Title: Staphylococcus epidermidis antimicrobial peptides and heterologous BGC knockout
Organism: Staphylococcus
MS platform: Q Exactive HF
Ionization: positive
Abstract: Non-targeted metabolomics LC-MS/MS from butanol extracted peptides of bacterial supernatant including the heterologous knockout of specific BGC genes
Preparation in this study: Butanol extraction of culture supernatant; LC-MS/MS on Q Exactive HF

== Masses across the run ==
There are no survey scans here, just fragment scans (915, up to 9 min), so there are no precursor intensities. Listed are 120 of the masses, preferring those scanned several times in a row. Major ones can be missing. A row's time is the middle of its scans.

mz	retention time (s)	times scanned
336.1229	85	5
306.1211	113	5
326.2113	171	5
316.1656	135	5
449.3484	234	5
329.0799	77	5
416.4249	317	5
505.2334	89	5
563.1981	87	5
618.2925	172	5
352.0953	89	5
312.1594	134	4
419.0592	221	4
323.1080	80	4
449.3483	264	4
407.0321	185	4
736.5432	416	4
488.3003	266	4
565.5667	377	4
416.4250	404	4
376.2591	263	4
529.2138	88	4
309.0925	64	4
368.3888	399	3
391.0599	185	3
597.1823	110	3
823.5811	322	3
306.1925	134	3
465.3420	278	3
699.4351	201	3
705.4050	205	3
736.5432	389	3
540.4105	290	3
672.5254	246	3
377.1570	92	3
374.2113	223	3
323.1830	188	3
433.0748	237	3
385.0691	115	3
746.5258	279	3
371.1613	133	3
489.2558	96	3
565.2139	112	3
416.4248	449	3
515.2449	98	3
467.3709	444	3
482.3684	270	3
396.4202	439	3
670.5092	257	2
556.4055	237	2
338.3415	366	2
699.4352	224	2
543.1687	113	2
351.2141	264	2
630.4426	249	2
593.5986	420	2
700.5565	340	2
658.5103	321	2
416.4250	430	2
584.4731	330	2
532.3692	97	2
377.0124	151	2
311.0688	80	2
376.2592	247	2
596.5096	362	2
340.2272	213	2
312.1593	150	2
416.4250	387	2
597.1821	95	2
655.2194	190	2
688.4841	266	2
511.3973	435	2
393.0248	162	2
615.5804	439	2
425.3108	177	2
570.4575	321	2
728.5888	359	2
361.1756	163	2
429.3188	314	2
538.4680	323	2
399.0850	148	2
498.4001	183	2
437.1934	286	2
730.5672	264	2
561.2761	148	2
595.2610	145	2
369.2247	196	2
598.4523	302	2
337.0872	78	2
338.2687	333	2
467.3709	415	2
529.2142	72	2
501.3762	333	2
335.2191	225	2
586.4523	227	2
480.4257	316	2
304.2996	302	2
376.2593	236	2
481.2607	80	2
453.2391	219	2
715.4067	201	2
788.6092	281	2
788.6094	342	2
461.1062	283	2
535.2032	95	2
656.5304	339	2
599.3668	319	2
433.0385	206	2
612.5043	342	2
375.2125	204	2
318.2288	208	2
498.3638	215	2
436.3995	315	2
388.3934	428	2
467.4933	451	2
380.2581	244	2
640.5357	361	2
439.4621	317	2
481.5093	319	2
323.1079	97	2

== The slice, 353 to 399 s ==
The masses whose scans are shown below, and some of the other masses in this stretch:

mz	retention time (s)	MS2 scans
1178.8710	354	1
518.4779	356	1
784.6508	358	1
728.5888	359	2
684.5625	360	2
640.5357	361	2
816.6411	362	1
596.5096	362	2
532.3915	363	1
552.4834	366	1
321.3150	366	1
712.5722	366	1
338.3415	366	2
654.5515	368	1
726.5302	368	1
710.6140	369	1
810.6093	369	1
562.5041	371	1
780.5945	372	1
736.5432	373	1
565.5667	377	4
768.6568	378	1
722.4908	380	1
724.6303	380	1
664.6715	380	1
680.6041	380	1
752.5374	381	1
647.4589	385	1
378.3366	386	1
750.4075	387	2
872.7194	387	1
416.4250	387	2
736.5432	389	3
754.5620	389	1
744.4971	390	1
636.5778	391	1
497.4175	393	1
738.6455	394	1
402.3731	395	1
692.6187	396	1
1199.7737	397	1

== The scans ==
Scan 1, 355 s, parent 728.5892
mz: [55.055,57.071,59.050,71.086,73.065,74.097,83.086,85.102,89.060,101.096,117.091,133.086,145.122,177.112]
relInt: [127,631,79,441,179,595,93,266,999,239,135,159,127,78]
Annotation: Composition C38H82NO11+; not identified further. Confidence 0.94.
Peak assignments:
- 55.055 = C4H7+
- 57.071 = C4H9+
- 59.050 = C3H7O+
- 71.086 = C5H11+
- 73.065 = C4H9O+
- 83.086 = C6H11+
- 85.102 = C6H13+
- 101.096 = C6H13O+
- 117.091 = C6H13O2+
- 145.122 = C8H17O2+

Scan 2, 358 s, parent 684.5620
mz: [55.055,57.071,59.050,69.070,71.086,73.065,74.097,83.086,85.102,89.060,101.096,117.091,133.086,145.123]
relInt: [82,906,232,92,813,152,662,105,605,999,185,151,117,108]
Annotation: Composition C36H78NO10+; not identified further. Confidence 0.98. Class: Organooxygen compounds.
Peak assignments:
- 55.055 = C4H7+
- 57.071 = C4H9+
- 59.050 = C3H7O+
- 69.070 = C5H9+
- 71.086 = C5H11+
- 73.065 = C4H9O+
- 83.086 = C6H11+
- 85.102 = C6H13+
- 101.096 = C6H13O+
- 117.091 = C6H13O2+
- 145.123 = C8H17O2+

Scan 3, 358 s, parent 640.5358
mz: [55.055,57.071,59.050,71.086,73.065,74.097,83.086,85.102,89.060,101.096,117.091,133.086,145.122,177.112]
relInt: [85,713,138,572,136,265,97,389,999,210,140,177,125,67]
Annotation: Composition C34H74NO9+; not identified further. Confidence 0.98. Class: Organooxygen compounds.
Peak assignments:
- 55.055 = C4H7+
- 57.071 = C4H9+
- 59.050 = C3H7O+
- 71.086 = C5H11+
- 73.065 = C4H9O+
- 83.086 = C6H11+
- 85.102 = C6H13+
- 101.096 = C6H13O+
- 117.091 = C6H13O2+
- 145.122 = C8H17O2+

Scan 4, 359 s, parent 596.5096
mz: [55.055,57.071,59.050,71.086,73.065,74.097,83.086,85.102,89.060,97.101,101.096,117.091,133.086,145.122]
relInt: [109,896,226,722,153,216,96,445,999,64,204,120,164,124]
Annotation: Ion formula probably C32H70NO8+. Confidence 0.86.
Peak assignments:
- 55.055 = C4H7+
- 57.071 = C4H9+
- 59.050 = C3H7O+
- 71.086 = C5H11+
- 73.065 = C4H9O+
- 83.086 = C6H11+
- 85.102 = C6H13+
- 97.101 = C7H13+
- 101.096 = C6H13O+
- 117.091 = C6H13O2+
- 145.122 = C8H17O2+

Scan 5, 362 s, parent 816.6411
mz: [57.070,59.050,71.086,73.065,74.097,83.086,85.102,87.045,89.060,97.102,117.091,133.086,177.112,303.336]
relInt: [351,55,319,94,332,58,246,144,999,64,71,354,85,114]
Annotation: Composition C42H90NO13+; not identified further. Confidence 0.98. Class: Organooxygen compounds.
Peak assignments:
- 57.070 = C4H9+
- 59.050 = C3H7O+
- 71.086 = C5H11+
- 73.065 = C4H9O+
- 83.086 = C6H11+
- 85.102 = C6H13+
- 87.045 = C4H7O2+
- 89.060 = C4H9O2+
- 97.102 = C7H13+
- 117.091 = C6H13O2+
- 133.086 = C6H13O3+
- 177.112 = C8H17O4+

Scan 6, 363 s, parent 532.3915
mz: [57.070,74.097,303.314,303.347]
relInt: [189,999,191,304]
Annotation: Ion formula probably C32H55NO3P+. Confidence 0.56.
Peak assignments:
- 57.070 = C4H9+

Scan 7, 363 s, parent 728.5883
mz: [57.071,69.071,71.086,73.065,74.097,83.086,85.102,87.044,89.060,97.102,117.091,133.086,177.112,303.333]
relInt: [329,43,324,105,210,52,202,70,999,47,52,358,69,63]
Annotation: Composition C38H82NO11+; not identified further. Confidence 0.94. Class: Organooxygen compounds.
Peak assignments:
- 57.071 = C4H9+
- 69.071 = C5H9+
- 71.086 = C5H11+
- 73.065 = C4H9O+
- 83.086 = C6H11+
- 85.102 = C6H13+
- 87.044 = C4H7O2+
- 97.102 = C7H13+
- 117.091 = C6H13O2+

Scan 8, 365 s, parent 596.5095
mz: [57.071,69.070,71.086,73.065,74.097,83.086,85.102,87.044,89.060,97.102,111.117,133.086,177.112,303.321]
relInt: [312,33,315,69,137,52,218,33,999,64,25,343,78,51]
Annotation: C32H70NO8+; most likely C32H66O8 as [M+NH4]+. No structure assigned. Confidence 0.97. Class: Organooxygen compounds.
Peak assignments:
- 57.071 = C4H9+
- 71.086 = C5H11+
- 73.065 = C4H9O+
- 83.086 = C6H11+
- 85.102 = C6H13+
- 97.102 = C7H13+
Possible structures for C32H66O8 [M+NH4]+ (probability):
- 0.51 CCCCCCCCCCCCCCCCCCOCCOCCOCCOCCOCCOCCOCCO
- 0.49 other

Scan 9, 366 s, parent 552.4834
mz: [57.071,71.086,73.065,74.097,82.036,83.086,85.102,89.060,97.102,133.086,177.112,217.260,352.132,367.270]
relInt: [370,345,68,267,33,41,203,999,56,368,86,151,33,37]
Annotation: Composition C30H66NO7+; not identified further. Confidence 0.99. Class: Organooxygen compounds.
Peak assignments:
- 57.071 = C4H9+
- 71.086 = C5H11+
- 73.065 = C4H9O+
- 83.086 = C6H11+
- 85.102 = C6H13+
- 97.102 = C7H13+

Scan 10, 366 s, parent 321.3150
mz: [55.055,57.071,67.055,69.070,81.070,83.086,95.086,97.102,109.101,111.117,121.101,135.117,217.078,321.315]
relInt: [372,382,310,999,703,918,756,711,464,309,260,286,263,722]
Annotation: Composition C22H41O+; not identified further. Confidence 1.00. Class: Fatty Acyls.
Peak assignments:
- 55.055 = C4H7+
- 57.071 = C4H9+
- 67.055 = C5H7+
- 69.070 = C5H9+
- 81.070 = C6H9+
- 83.086 = C6H11+
- 95.086 = C7H11+
- 97.102 = C7H13+
- 109.101 = C8H13+
- 111.117 = C8H15+
- 121.101 = C9H13+
- 135.117 = C10H15+
- 321.315 = precursor

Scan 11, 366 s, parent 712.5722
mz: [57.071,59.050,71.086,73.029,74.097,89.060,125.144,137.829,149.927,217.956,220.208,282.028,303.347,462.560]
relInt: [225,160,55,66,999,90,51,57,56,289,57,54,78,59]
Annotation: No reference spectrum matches. No formula scored well. Small ions: 89.060 C4H9O2+, 74.097 C4H12N+, 73.029 C3H5O2+, 71.086 C5H11+, 59.050 C3H7O+.

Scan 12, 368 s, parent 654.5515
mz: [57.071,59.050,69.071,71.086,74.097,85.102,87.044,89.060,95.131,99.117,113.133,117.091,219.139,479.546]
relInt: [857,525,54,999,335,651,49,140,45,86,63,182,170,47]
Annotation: Ion formula probably C35H76NO9+. Confidence 0.82. Class: Organooxygen compounds.
Peak assignments:
- 57.071 = C4H9+
- 59.050 = C3H7O+
- 69.071 = C5H9+
- 71.086 = C5H11+
- 85.102 = C6H13+
- 87.044 = C4H7O2+
- 99.117 = C7H15+
- 113.133 = C8H17+
- 117.091 = C6H13O2+
- 219.139 = C14H19O2+

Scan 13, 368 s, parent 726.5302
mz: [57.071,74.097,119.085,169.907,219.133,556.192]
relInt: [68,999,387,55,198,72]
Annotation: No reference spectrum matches. No formula scored well. Small ions: 119.085 C9H11+, 74.097 C4H12N+.

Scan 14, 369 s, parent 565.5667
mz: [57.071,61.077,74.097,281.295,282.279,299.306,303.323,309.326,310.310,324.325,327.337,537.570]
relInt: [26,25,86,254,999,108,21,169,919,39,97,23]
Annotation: Likely N-[2-(hexadecanoylamino)ethyl]octadecanamide, CCCCCCCCCCCCCCCCCC(=O)NCCNC(=O)CCCCCCCCCCCCCCC or a close isomer (C36H72N2O2, [M+H]+). Confidence 0.73. Class: Fatty Acyls.
Peak assignments:
- 74.097 = C4H12N+
- 281.295 = C18H37N2+
- 282.279 = C18H36NO+
- 299.306 = C18H39N2O+
- 310.310 = C20H40NO+
- 327.337 = C20H43N2O+

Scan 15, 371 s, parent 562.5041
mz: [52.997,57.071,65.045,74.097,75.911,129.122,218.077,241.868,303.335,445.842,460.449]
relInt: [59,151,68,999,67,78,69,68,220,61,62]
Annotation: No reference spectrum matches. Candidate ion formulas, none certain: C32H68NO6+ 0.12. Small ions: 74.097 C4H12N+.

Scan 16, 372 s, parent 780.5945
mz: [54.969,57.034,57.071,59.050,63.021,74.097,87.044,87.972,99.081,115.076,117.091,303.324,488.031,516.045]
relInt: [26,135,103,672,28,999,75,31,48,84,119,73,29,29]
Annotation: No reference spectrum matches. No formula scored well. Small ions: 117.091 C6H13O2+, 115.076 C6H11O2+, 87.044 C4H7O2+, 74.097 C4H12N+.

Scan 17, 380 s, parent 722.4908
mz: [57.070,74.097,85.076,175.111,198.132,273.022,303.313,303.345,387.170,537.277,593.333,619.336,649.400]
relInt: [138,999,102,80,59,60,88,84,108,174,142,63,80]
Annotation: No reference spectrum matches. No formula scored well. Small ions: 85.076 C4H9N2+, 74.097 C4H12N+, 57.070 C4H9+.

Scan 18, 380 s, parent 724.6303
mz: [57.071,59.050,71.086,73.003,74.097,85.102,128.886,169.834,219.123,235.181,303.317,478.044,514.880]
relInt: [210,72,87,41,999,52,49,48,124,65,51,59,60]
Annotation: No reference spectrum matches. No formula scored well. Small ions: 74.097 C4H12N+, 71.086 C5H11+, 59.050 C3H7O+.

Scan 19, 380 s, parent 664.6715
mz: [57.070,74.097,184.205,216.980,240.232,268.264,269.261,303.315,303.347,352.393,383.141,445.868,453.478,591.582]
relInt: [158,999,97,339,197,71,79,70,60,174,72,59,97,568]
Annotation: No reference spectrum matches. No formula scored well. Small ions: 74.097 C4H12N+, 57.070 C4H9+.

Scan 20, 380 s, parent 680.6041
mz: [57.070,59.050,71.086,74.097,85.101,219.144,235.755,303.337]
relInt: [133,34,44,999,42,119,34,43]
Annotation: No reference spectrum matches. No formula scored well. Small ions: 74.097 C4H12N+, 57.070 C4H9+.

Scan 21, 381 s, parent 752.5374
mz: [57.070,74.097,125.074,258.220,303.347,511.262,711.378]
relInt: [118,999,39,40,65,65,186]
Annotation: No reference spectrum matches. No formula scored well. Small ions: 74.097 C4H12N+, 57.070 C4H9+.

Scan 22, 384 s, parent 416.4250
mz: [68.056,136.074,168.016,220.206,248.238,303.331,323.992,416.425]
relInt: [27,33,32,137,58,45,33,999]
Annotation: Composition C29H54N+; not identified further. Confidence 0.95.
Peak assignments:
- 220.206 = C15H26N+
- 248.238 = C17H30N+
- 416.425 = precursor
Possible structures for C29H54N [M]+ (probability):
- 0.12 3,4-dipentyl-1-tetradecylpyridin-1-ium, CCCCCCCCCCCCCC[n+]1ccc(CCCCC)c(CCCCC)c1
- 0.05 3-decyl-1-tetradecylpyridin-1-ium, CCCCCCCCCCCCCC[n+]1cccc(CCCCCCCCCC)c1
- 0.04 1-dodecyl-3,4-dihexylpyridin-1-ium, CCCCCCCCCCCC[n+]1ccc(CCCCCC)c(CCCCCC)c1
- 0.03 4-decyl-1-tetradecylpyridin-1-ium, CCCCCCCCCCCCCC[n+]1ccc(CCCCCCCCCC)cc1
- 0.76 other

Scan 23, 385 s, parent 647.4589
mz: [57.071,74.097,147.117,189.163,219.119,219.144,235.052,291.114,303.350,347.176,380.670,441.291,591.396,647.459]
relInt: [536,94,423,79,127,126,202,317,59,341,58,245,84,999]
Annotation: C42H64O3P+; most likely C42H63O3P as [M+H]+. No structure assigned. Confidence 0.93. Class: Benzene and substituted derivatives.
Peak assignments:
- 57.071 = C4H9+
- 147.117 = C11H15+
- 189.163 = C14H21+
- 235.052 = C12H12O3P+
- 291.114 = C16H20O3P+
- 591.396 = C38H56O3P+ (loss of C4H8)
- 647.459 = precursor

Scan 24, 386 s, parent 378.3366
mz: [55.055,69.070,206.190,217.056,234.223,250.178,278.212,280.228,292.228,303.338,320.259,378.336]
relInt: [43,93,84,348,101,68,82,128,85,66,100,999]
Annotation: Ion formula probably C24H44NO2+. Confidence 0.73.
Peak assignments:
- 55.055 = C4H7+
- 69.070 = C5H9+
- 206.190 = C14H24N+
- 278.212 = C17H28NO2+
- 280.228 = C17H30NO2+ (loss of C7H14)
- 292.228 = C18H30NO2+ (loss of C6H14)
- 320.259 = C20H34NO2+ (loss of C4H10)
- 378.336 = precursor

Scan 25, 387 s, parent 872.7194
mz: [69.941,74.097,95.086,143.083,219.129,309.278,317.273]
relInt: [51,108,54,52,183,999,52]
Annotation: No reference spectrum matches. No formula scored well. Small ions: 95.086 C7H11+, 74.097 C4H12N+.

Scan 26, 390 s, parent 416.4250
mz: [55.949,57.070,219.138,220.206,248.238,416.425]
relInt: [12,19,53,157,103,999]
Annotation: Composition C29H54N+; not identified further. Confidence 0.99.
Peak assignments:
- 57.070 = C4H9+
- 220.206 = C15H26N+
- 248.238 = C17H30N+
- 416.425 = precursor
Possible structures for C29H54N [M]+ (probability):
- 0.25 3,4-dipentyl-1-tetradecylpyridin-1-ium, CCCCCCCCCCCCCC[n+]1ccc(CCCCC)c(CCCCC)c1
- 0.10 1-dodecyl-3,4-dihexylpyridin-1-ium, CCCCCCCCCCCC[n+]1ccc(CCCCCC)c(CCCCCC)c1
- 0.09 3-decyl-1-tetradecylpyridin-1-ium, CCCCCCCCCCCCCC[n+]1cccc(CCCCCCCCCC)c1
- 0.08 4-decyl-1-tetradecylpyridin-1-ium, CCCCCCCCCCCCCC[n+]1ccc(CCCCCCCCCC)cc1
- 0.48 other

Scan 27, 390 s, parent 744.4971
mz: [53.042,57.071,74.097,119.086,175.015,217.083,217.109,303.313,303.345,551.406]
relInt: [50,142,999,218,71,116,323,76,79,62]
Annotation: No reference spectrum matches. No formula scored well. Small ions: 119.086 C9H11+, 74.097 C4H12N+.

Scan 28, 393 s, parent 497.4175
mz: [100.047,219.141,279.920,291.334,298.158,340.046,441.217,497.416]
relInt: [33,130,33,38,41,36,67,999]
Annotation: Ion formula probably C28H58NaO5+. This ion alone may not settle the call.

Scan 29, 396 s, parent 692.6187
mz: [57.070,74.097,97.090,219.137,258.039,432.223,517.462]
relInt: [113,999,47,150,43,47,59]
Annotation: Ion formula probably C43H82NO5+. Confidence 0.87.
Peak assignments:
- 57.070 = C4H9+
- 517.462 = C34H61O3+

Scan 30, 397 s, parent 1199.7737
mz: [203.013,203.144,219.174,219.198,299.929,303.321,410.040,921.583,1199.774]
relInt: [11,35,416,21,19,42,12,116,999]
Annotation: Best structure, with high confidence: Antioxidant 1010, CC(C)(C)c1cc(CCC(=O)OCC(COC(=O)CCc2cc(C(C)(C)C)c(O)c(C(C)(C)C)c2)(COC(=O)CCc2cc(C(C)(C)C)c(O)c(C(C)(C)C)c2)COC(=O)CCc2cc(C(C)(C)C)c(O)c(C(C)(C)C)c2)cc(C(C)(C)C)c1O (C73H108O12, [M+Na]+). Confidence 0.92.
Peak assignments:
- 203.144 = C14H19O+
- 219.174 = C15H23O+ from *Cc1cc(C(C)(C)C)c(O)c(C(C)(C)C)c1
- 1199.774 = precursor
Possible structures for C73H108O12 [M+Na]+ (probability):
- 0.92 Antioxidant 1010, CC(C)(C)c1cc(CCC(=O)OCC(COC(=O)CCc2cc(C(C)(C)C)c(O)c(C(C)(C)C)c2)(COC(=O)CCc2cc(C(C)(C)C)c(O)c(C(C)(C)C)c2)COC(=O)CCc2cc(C(C)(C)C)c(O)c(C(C)(C)C)c2)cc(C(C)(C)C)c1O
- 0.08 other

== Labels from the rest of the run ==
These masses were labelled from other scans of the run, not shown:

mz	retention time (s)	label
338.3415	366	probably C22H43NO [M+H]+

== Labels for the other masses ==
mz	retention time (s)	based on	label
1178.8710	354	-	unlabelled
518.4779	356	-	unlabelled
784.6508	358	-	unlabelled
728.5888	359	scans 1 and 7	C38H82NO11+
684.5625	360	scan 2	C36H78NO10+
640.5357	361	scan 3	C34H74NO9+
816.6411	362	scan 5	C42H90NO13+
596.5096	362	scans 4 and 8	probably C32H66O8 [M+NH4]+
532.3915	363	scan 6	tentatively C32H55NO3P+
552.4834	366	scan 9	C30H66NO7+
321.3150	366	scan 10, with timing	probably [M+H-NH3]+ of the molecule that gives 338.3415 (C22H43NO)
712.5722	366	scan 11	unlabelled
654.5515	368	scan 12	tentatively C35H76NO9+
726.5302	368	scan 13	unlabelled
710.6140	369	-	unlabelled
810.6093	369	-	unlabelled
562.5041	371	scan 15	unlabelled
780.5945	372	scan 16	unlabelled
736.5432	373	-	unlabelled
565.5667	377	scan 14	likely N-[2-(hexadecanoylamino)ethyl]octadecanamide or an isomer, C36H72N2O2 [M+H]+, usually a lab contaminant
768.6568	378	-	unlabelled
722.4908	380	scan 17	unlabelled
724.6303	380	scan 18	unlabelled
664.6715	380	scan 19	unlabelled
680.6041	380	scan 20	unlabelled
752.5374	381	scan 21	unlabelled
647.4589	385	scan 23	probably C42H63O3P [M+H]+
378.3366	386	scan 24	tentatively C24H44NO2+
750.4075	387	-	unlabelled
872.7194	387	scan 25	unlabelled
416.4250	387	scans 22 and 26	C29H54N+
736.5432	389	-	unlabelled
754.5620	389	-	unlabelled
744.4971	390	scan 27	unlabelled
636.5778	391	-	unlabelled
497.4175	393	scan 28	tentatively C28H58NaO5+
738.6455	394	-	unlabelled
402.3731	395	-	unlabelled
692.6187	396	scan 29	tentatively C43H82NO5+
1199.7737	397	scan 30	Antioxidant 1010, C73H108O12 [M+Na]+, usually a lab contaminant

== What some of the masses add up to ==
- At 366 s, 2 masses probably come from one molecule, C22H43NO: 338.3415 [M+H]+ and 321.3150 [M+H-NH3]+.